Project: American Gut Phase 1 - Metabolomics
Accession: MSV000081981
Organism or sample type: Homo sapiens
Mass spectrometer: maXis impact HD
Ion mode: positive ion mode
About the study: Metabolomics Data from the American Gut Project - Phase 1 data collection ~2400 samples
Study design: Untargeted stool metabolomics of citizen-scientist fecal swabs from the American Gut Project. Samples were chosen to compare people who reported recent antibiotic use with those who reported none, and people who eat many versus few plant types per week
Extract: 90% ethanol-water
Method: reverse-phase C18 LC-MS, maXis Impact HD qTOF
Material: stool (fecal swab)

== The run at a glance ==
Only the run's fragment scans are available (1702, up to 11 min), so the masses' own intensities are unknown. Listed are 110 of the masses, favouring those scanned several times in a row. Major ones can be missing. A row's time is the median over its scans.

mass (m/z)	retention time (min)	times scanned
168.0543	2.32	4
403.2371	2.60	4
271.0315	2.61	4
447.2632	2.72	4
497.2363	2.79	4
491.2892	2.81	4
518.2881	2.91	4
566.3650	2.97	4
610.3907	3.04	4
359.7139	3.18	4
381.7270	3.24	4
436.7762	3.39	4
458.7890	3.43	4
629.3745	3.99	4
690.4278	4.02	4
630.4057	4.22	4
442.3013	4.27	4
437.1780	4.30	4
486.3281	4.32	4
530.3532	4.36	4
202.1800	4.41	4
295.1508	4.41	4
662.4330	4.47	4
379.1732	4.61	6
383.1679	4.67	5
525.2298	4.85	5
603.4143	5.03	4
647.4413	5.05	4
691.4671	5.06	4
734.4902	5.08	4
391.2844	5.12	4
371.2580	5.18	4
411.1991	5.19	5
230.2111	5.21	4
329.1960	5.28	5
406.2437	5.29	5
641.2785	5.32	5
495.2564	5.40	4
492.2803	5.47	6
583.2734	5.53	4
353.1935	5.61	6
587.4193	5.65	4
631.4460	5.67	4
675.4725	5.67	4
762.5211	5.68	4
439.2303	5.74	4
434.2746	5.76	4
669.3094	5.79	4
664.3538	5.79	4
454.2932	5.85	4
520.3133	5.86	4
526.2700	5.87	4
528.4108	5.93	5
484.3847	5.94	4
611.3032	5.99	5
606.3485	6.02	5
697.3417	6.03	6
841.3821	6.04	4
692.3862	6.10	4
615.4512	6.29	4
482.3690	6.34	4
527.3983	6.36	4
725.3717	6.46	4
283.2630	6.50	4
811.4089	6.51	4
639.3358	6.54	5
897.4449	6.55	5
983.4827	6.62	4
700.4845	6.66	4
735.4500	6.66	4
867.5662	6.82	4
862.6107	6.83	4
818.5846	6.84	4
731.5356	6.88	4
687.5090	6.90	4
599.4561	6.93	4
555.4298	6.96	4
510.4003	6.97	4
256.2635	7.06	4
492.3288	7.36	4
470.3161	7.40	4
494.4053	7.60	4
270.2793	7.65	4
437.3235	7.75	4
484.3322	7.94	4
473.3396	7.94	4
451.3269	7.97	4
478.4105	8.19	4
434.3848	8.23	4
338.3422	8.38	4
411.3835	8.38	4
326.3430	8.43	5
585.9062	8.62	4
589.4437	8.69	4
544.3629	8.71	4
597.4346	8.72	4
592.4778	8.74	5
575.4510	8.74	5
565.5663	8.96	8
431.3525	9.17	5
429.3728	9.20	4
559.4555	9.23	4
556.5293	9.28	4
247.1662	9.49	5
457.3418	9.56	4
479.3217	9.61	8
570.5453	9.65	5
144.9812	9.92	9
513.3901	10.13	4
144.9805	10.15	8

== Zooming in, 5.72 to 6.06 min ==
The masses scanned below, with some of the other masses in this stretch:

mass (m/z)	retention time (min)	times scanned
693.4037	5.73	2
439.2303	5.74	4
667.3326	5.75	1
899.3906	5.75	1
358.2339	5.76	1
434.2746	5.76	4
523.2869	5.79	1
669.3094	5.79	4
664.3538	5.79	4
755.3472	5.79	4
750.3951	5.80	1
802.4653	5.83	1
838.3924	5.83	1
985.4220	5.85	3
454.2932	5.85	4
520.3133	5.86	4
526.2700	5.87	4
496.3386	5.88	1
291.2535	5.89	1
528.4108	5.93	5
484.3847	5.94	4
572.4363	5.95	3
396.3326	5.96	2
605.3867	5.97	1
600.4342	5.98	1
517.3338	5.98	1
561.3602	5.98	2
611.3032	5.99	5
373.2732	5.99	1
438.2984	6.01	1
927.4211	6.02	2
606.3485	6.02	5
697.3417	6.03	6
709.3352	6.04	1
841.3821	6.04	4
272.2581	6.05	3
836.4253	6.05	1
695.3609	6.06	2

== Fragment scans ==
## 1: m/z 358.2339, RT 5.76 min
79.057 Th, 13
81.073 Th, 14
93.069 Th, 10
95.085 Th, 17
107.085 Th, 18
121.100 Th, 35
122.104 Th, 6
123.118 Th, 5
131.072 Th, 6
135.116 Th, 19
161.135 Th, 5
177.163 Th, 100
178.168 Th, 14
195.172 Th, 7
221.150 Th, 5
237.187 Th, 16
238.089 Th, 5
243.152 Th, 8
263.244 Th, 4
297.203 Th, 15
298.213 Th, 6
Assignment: By mass alone: 135.116 C10H15+, 107.085 C8H11+, 95.085 C7H11+, 93.069 C7H9+. No confident formula. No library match.

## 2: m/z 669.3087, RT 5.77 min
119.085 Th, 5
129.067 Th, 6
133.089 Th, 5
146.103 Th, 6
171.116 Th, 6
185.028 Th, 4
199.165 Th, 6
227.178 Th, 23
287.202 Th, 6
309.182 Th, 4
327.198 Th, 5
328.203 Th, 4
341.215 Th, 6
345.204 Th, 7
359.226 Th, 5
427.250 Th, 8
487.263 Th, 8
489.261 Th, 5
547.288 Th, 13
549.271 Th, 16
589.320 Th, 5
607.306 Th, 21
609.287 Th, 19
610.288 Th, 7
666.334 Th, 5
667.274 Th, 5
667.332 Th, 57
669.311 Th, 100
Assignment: Best ion formula, uncertain: C31H50NaO14+.
Assigned peaks: 119.085 = C9H11+; 171.116 = C13H15+; 185.028 = C4H9O8+; 287.202 = C19H27O2+; 309.182 = C19H26NaO2+; 341.215 = C15H33O8+; 345.204 = C19H30NaO4+; 487.263 = C26H40NaO7+; 549.271 = C29H41O10+; 607.306 = C30H48NaO11+; 609.287 = C29H46NaO12+; 669.311 = precursor

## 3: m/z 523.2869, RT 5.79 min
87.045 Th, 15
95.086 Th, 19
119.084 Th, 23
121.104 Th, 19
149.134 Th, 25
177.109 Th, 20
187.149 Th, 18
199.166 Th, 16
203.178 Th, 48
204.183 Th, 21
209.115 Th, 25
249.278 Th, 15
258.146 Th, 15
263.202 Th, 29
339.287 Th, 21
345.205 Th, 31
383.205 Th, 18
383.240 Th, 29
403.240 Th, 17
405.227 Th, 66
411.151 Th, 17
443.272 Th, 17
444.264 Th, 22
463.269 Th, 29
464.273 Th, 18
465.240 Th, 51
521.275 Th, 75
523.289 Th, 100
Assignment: Best ion formula, uncertain: C26H44NaO9+. A better scan would help confirm this.

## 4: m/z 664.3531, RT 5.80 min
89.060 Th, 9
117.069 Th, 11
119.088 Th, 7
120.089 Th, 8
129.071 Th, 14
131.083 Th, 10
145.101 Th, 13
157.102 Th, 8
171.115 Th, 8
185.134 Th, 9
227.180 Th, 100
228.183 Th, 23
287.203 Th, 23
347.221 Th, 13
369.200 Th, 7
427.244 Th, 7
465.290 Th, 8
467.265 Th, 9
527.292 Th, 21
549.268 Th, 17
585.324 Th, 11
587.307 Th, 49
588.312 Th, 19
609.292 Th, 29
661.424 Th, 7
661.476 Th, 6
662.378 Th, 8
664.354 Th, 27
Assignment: Best ion formula, uncertain: C31H54NO14+. This ion alone may not settle the call.
Assigned peaks: 89.060 = C4H9O2+; 117.069 = C9H9+; 145.101 = C11H13+; 227.180 = C17H23+; 347.221 = C21H31O4+; 467.265 = C25H39O8+; 549.268 = C29H41O10+; 585.324 = C30H49O11+; 587.307 = C29H47O12+; 664.354 = precursor

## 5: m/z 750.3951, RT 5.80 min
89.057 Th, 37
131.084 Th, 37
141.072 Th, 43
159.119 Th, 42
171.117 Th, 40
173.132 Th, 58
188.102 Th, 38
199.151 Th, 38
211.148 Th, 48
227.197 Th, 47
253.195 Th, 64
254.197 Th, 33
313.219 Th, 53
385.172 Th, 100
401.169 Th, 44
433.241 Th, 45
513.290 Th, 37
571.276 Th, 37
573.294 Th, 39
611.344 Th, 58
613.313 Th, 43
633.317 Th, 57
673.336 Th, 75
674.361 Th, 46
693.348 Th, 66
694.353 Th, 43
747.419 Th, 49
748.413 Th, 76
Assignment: By mass alone: 173.132 C13H17+, 171.117 C13H15+, 131.084 C10H11+. No confident formula. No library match.

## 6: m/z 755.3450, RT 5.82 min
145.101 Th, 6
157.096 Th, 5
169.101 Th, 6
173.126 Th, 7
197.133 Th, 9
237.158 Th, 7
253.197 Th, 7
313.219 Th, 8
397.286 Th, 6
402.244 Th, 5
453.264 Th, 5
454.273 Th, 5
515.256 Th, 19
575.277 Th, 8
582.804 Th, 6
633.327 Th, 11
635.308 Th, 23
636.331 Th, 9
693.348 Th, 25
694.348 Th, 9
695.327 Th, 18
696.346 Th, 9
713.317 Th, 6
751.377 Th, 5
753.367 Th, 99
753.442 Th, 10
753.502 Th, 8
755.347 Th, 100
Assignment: By mass alone: 169.101 C13H13+, 145.101 C11H13+. No confident formula. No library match.

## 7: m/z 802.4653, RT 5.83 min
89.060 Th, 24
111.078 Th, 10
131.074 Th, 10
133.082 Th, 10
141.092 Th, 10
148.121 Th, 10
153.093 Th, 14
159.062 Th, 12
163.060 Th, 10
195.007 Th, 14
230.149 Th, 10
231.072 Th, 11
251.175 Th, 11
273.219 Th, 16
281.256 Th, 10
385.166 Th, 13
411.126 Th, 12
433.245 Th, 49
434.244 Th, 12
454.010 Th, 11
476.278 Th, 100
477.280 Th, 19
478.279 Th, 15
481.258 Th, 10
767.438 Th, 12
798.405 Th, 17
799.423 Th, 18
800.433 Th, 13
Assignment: By mass alone: 141.092 C8H13O2+, 89.060 C4H9O2+. Possible markers: 89.060 (polyethylene glycol unit). No confident formula. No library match.

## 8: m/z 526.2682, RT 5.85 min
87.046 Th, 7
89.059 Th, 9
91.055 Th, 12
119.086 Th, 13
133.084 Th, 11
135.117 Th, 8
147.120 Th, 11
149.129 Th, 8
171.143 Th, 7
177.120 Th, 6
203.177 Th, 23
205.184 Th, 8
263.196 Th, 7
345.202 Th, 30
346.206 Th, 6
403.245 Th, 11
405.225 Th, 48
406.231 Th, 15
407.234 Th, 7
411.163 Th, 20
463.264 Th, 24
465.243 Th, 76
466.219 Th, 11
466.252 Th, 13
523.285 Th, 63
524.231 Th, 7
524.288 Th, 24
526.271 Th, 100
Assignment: By mass alone: 135.117 C10H15+, 119.086 C9H11+, 91.055 C7H7+, 89.059 C4H9O2+. Possible markers: 91.055 (benzyl or tropylium). No confident formula. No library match.

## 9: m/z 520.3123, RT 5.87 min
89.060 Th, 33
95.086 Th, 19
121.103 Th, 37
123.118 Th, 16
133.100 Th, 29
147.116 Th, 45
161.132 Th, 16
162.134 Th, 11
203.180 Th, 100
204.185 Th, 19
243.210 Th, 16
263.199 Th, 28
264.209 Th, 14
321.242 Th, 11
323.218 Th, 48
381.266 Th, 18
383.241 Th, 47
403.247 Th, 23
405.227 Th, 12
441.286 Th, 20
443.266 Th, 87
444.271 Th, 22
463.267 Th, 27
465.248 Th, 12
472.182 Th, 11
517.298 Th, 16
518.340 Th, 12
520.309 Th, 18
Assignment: The ion is C25H46NO10+. A better scan would help confirm this.

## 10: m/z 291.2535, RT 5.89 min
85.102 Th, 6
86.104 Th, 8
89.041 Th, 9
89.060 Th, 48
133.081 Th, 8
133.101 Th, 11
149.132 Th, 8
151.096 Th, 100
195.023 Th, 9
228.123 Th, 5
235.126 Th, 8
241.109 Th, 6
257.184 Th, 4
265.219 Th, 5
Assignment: [M+H]+ of C16H34O4; a weak lead is 2-[2-(2-decoxyethoxy)ethoxy]ethanol, CCCCCCCCCCOCCOCCOCCO or something close to it. Class: Organooxygen compounds.
Assigned peaks: 85.102 = C6H13+; 149.132 = C11H17+; 151.096 = C6H15O4+

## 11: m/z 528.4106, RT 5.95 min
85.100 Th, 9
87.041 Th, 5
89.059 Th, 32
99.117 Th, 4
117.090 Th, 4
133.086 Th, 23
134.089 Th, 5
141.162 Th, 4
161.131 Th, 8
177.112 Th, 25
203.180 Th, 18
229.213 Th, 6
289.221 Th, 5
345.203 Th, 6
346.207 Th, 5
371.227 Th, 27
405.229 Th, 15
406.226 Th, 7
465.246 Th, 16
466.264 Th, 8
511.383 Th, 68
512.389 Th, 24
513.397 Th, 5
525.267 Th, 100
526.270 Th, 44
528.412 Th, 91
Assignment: C26H58NO9+; most likely C26H54O9 as [M+NH4]+. No structure assigned.

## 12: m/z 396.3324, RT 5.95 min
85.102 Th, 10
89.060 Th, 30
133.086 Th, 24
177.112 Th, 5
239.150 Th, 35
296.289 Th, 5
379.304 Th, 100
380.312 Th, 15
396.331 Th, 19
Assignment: [M+NH4]+ of C20H42O6; a weak lead is 2-[2-[2-[2-(2-decoxyethoxy)ethoxy]ethoxy]ethoxy]ethanol, CCCCCCCCCCOCCOCCOCCOCCOCCO or something close to it. Class: Organooxygen compounds.
Candidates for C20H42O6 [M+NH4]+, with the chance of each: 2-[2-[2-[2-(2-decoxyethoxy)ethoxy]ethoxy]ethoxy]ethanol, CCCCCCCCCCOCCOCCOCCOCCOCCO (0.35); CC(C)CCCCCCCOCCOCCOCCOCCOCCO (0.11); CCCCCCC(C)CCOCCOCCOCCOCCOCCO (0.05); CCCCC(C)CCCCOCCOCCOCCOCCOCCO (0.05); CCCCCCCC(C)COCCOCCOCCOCCOCCO (0.05); none of these (0.39)
Assigned peaks: 85.102 = C6H13+; 89.060 = C4H9O2+; 239.150 = C10H23O6+; 379.304 = C20H43O6+; 396.331 = precursor

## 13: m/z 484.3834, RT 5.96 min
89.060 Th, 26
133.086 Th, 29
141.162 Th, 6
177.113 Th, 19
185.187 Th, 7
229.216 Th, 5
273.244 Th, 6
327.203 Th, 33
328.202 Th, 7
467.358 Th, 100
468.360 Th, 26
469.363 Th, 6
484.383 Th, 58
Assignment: C24H54NO8+; most likely C24H50O8 as [M+NH4]+. No structure assigned. A better scan would help confirm this.
Candidates for C24H50O8 [M+NH4]+, with the chance of each: CCCCCCCCCCOCCOCCOCCOCCOCCOCCOCCO (0.24); none of these (0.76)
Assigned peaks: 89.060 = C4H9O2+; 229.216 = C14H29O2+; 467.358 = C24H51O8+; 484.383 = precursor

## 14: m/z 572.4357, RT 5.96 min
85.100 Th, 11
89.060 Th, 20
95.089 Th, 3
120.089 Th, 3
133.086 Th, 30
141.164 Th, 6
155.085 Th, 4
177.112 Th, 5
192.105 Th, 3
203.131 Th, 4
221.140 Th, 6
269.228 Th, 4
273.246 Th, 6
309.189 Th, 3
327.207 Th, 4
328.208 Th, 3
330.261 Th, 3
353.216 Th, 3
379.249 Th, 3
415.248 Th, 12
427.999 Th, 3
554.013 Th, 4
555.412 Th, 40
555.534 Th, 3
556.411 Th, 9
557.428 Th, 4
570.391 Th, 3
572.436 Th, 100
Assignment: Best ion formula, uncertain: C28H62NO10+.
Candidates for C28H58O10 [M+NH4]+, with the chance of each: CCCCCCCCCCOCCOCCOCCOCCOCCOCCOCCOCCOCCO (0.37); none of these (0.63)
Assigned peaks: 85.100 = C6H13+; 89.060 = C4H9O2+; 141.164 = C10H21+; 155.085 = C12H11+; 221.140 = C13H19NO2+•; 273.246 = C19H31N+•; 309.189 = C14H29O7+; 555.412 = C28H59O10+; 572.436 = precursor

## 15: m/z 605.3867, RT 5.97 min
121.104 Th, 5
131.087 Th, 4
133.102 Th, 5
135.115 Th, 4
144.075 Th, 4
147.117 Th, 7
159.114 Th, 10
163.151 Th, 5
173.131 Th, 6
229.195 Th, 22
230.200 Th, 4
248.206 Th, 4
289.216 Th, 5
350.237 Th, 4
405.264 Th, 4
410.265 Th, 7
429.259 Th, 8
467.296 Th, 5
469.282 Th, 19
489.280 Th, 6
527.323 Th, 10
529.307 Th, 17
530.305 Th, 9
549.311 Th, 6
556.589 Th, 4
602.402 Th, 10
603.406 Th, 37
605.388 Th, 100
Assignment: Best ion formula, uncertain: C29H58NaO11+. This ion alone may not settle the call.

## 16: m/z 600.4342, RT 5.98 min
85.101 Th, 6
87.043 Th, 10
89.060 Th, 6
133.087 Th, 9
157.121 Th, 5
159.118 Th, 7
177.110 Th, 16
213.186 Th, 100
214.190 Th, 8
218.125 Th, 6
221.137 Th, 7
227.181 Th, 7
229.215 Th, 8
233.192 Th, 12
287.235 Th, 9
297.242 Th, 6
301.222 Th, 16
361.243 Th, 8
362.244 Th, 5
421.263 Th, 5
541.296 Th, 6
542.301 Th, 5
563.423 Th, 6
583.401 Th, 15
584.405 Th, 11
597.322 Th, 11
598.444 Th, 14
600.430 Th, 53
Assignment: C29H62NO11+; most likely C29H58O11 as [M+NH4]+. No structure assigned. A better scan would help confirm this.
Candidates for C29H58O11 [M+NH4]+, with the chance of each: CCCCCCCCCCC(=O)OCCOCCOCCOCCOCCOCCOCCOCCOCCO (in silico) (0.13); none of these (0.87)
Assigned peaks: 85.101 = C6H13+; 87.043 = C4H7O2+; 89.060 = C4H9O2+; 157.121 = C9H17O2+; 213.186 = C13H25O2+; 221.137 = C10H21O5+; 229.215 = C14H29O2+; 287.235 = C20H31O+; 297.242 = C18H33O3+; 583.401 = C29H59O11+; 600.430 = precursor

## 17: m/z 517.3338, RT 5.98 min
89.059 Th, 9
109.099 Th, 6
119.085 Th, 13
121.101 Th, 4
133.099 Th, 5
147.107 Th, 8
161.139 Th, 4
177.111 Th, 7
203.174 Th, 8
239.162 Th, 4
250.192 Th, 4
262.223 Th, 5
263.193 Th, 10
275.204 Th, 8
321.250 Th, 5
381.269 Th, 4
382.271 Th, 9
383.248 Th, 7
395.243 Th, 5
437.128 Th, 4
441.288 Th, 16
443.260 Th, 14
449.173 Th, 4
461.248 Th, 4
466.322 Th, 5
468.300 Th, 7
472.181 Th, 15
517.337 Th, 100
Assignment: By mass alone: 161.139 C6H17N4O+, 121.101 C9H13+, 119.085 C9H11+, 89.059 C4H9O2+. Possible markers: 89.059 (polyethylene glycol unit). No confident formula. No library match.

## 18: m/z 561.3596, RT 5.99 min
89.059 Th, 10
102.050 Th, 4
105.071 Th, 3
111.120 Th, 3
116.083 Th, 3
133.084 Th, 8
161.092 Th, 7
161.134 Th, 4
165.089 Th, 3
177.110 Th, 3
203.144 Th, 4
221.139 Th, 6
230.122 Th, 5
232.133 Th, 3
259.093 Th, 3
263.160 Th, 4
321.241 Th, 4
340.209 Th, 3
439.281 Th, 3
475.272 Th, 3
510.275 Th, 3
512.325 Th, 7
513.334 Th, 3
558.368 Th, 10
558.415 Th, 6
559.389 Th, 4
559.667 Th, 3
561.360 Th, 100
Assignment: By mass alone: 161.092 C6H13N2O3+, 89.059 C4H9O2+. Possible markers: 89.059 (polyethylene glycol unit). No confident formula. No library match.

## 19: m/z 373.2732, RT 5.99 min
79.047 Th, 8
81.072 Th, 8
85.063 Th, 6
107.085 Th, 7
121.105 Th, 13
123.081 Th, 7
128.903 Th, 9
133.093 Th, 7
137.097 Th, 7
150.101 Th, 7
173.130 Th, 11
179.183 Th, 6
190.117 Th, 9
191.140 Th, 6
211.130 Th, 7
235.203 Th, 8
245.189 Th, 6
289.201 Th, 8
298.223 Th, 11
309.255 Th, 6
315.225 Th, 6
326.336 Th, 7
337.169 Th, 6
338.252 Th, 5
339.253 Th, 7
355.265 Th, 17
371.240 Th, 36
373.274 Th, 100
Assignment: Best ion formula, uncertain: C24H37O3+.

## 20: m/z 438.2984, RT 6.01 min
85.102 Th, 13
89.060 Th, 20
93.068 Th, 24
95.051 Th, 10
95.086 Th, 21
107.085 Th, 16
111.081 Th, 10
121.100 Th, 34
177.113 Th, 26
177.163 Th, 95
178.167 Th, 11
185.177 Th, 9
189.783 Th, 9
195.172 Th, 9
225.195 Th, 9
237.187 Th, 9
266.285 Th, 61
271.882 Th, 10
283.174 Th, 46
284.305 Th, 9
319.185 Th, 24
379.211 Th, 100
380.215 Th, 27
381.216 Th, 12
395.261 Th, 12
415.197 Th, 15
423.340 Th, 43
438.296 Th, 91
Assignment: The ion is C21H45NO6P+. A better scan would help confirm this.

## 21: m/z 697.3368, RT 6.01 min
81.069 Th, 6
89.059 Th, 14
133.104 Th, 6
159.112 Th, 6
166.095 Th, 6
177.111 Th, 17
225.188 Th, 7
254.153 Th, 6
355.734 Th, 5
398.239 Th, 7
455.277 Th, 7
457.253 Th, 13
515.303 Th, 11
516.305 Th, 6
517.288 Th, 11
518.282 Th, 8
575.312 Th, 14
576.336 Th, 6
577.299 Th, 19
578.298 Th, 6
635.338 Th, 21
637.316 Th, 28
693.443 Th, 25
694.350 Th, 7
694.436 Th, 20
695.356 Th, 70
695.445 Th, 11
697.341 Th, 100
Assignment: Best ion formula, uncertain: C33H54NaO14+. A better scan would help confirm this.

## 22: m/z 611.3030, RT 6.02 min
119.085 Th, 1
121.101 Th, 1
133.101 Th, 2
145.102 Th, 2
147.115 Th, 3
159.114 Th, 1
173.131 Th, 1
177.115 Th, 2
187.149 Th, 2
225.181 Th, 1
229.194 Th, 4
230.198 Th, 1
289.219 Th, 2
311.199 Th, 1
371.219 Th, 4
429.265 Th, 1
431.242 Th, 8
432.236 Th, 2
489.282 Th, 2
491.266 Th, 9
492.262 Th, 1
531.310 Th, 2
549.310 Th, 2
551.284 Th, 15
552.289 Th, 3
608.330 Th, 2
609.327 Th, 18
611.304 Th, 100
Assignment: Best ion formula, uncertain: C29H48NaO12+. A better scan would help confirm this.
Assigned peaks: 119.085 = C9H11+; 121.101 = C9H13+; 145.102 = C11H13+; 187.149 = C14H19+; 225.181 = C12H26NaO2+; 229.194 = C17H25+; 371.219 = C21H32NaO4+; 429.265 = C26H37O5+; 431.242 = C23H36NaO6+; 432.236 = C21H36O9+•; 491.266 = C27H39O8+; 611.304 = precursor

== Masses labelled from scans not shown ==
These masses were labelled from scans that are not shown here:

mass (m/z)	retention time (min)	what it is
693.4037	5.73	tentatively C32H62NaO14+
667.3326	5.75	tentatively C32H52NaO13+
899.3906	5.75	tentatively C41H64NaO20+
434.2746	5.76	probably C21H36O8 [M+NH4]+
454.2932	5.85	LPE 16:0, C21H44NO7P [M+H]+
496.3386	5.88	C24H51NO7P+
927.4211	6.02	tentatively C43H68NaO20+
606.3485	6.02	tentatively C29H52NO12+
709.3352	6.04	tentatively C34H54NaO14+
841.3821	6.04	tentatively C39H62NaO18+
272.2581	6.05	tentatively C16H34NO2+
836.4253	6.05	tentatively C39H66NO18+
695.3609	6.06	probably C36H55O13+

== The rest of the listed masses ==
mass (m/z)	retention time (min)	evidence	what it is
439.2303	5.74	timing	probably [M+Na]+ of the molecule that gives 434.2746 (C21H36O8)
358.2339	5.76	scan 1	no label
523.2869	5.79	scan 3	tentatively C26H44NaO9+
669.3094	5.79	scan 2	tentatively C31H50NaO14+
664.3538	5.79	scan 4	tentatively C31H54NO14+
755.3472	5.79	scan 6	no label
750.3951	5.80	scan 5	no label
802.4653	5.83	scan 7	no label
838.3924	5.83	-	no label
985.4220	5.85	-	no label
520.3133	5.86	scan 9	probably C25H46NO10+
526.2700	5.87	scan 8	no label
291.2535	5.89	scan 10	tentatively 2-[2-(2-decoxyethoxy)ethoxy]ethanol or an isomer, C16H34O4 [M+H]+, usually a lab contaminant
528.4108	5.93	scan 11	probably C26H54O9 [M+NH4]+
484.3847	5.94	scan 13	probably C24H50O8 [M+NH4]+
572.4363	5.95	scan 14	tentatively C28H62NO10+
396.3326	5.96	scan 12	tentatively 2-[2-[2-[2-(2-decoxyethoxy)ethoxy]ethoxy]ethoxy]ethanol or an isomer, C20H42O6 [M+NH4]+, usually a lab contaminant
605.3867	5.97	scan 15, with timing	probably [M+Na]+ of the molecule that gives 600.4342 (C29H58O11)
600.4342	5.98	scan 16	probably C29H58O11 [M+NH4]+
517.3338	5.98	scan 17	no label
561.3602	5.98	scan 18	no label
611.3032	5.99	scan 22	tentatively C29H48NaO12+
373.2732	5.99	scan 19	tentatively C24H37O3+
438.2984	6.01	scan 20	probably C21H45NO6P+
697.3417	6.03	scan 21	tentatively C33H54NaO14+

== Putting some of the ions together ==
- At 5.76 min, 2 masses probably come from one molecule, C21H36O8: 434.2746 [M+NH4]+ and 439.2303 [M+Na]+.
- At 5.98 min, 2 masses probably come from one molecule, C29H58O11: 600.4342 [M+NH4]+ and 605.3867 [M+Na]+.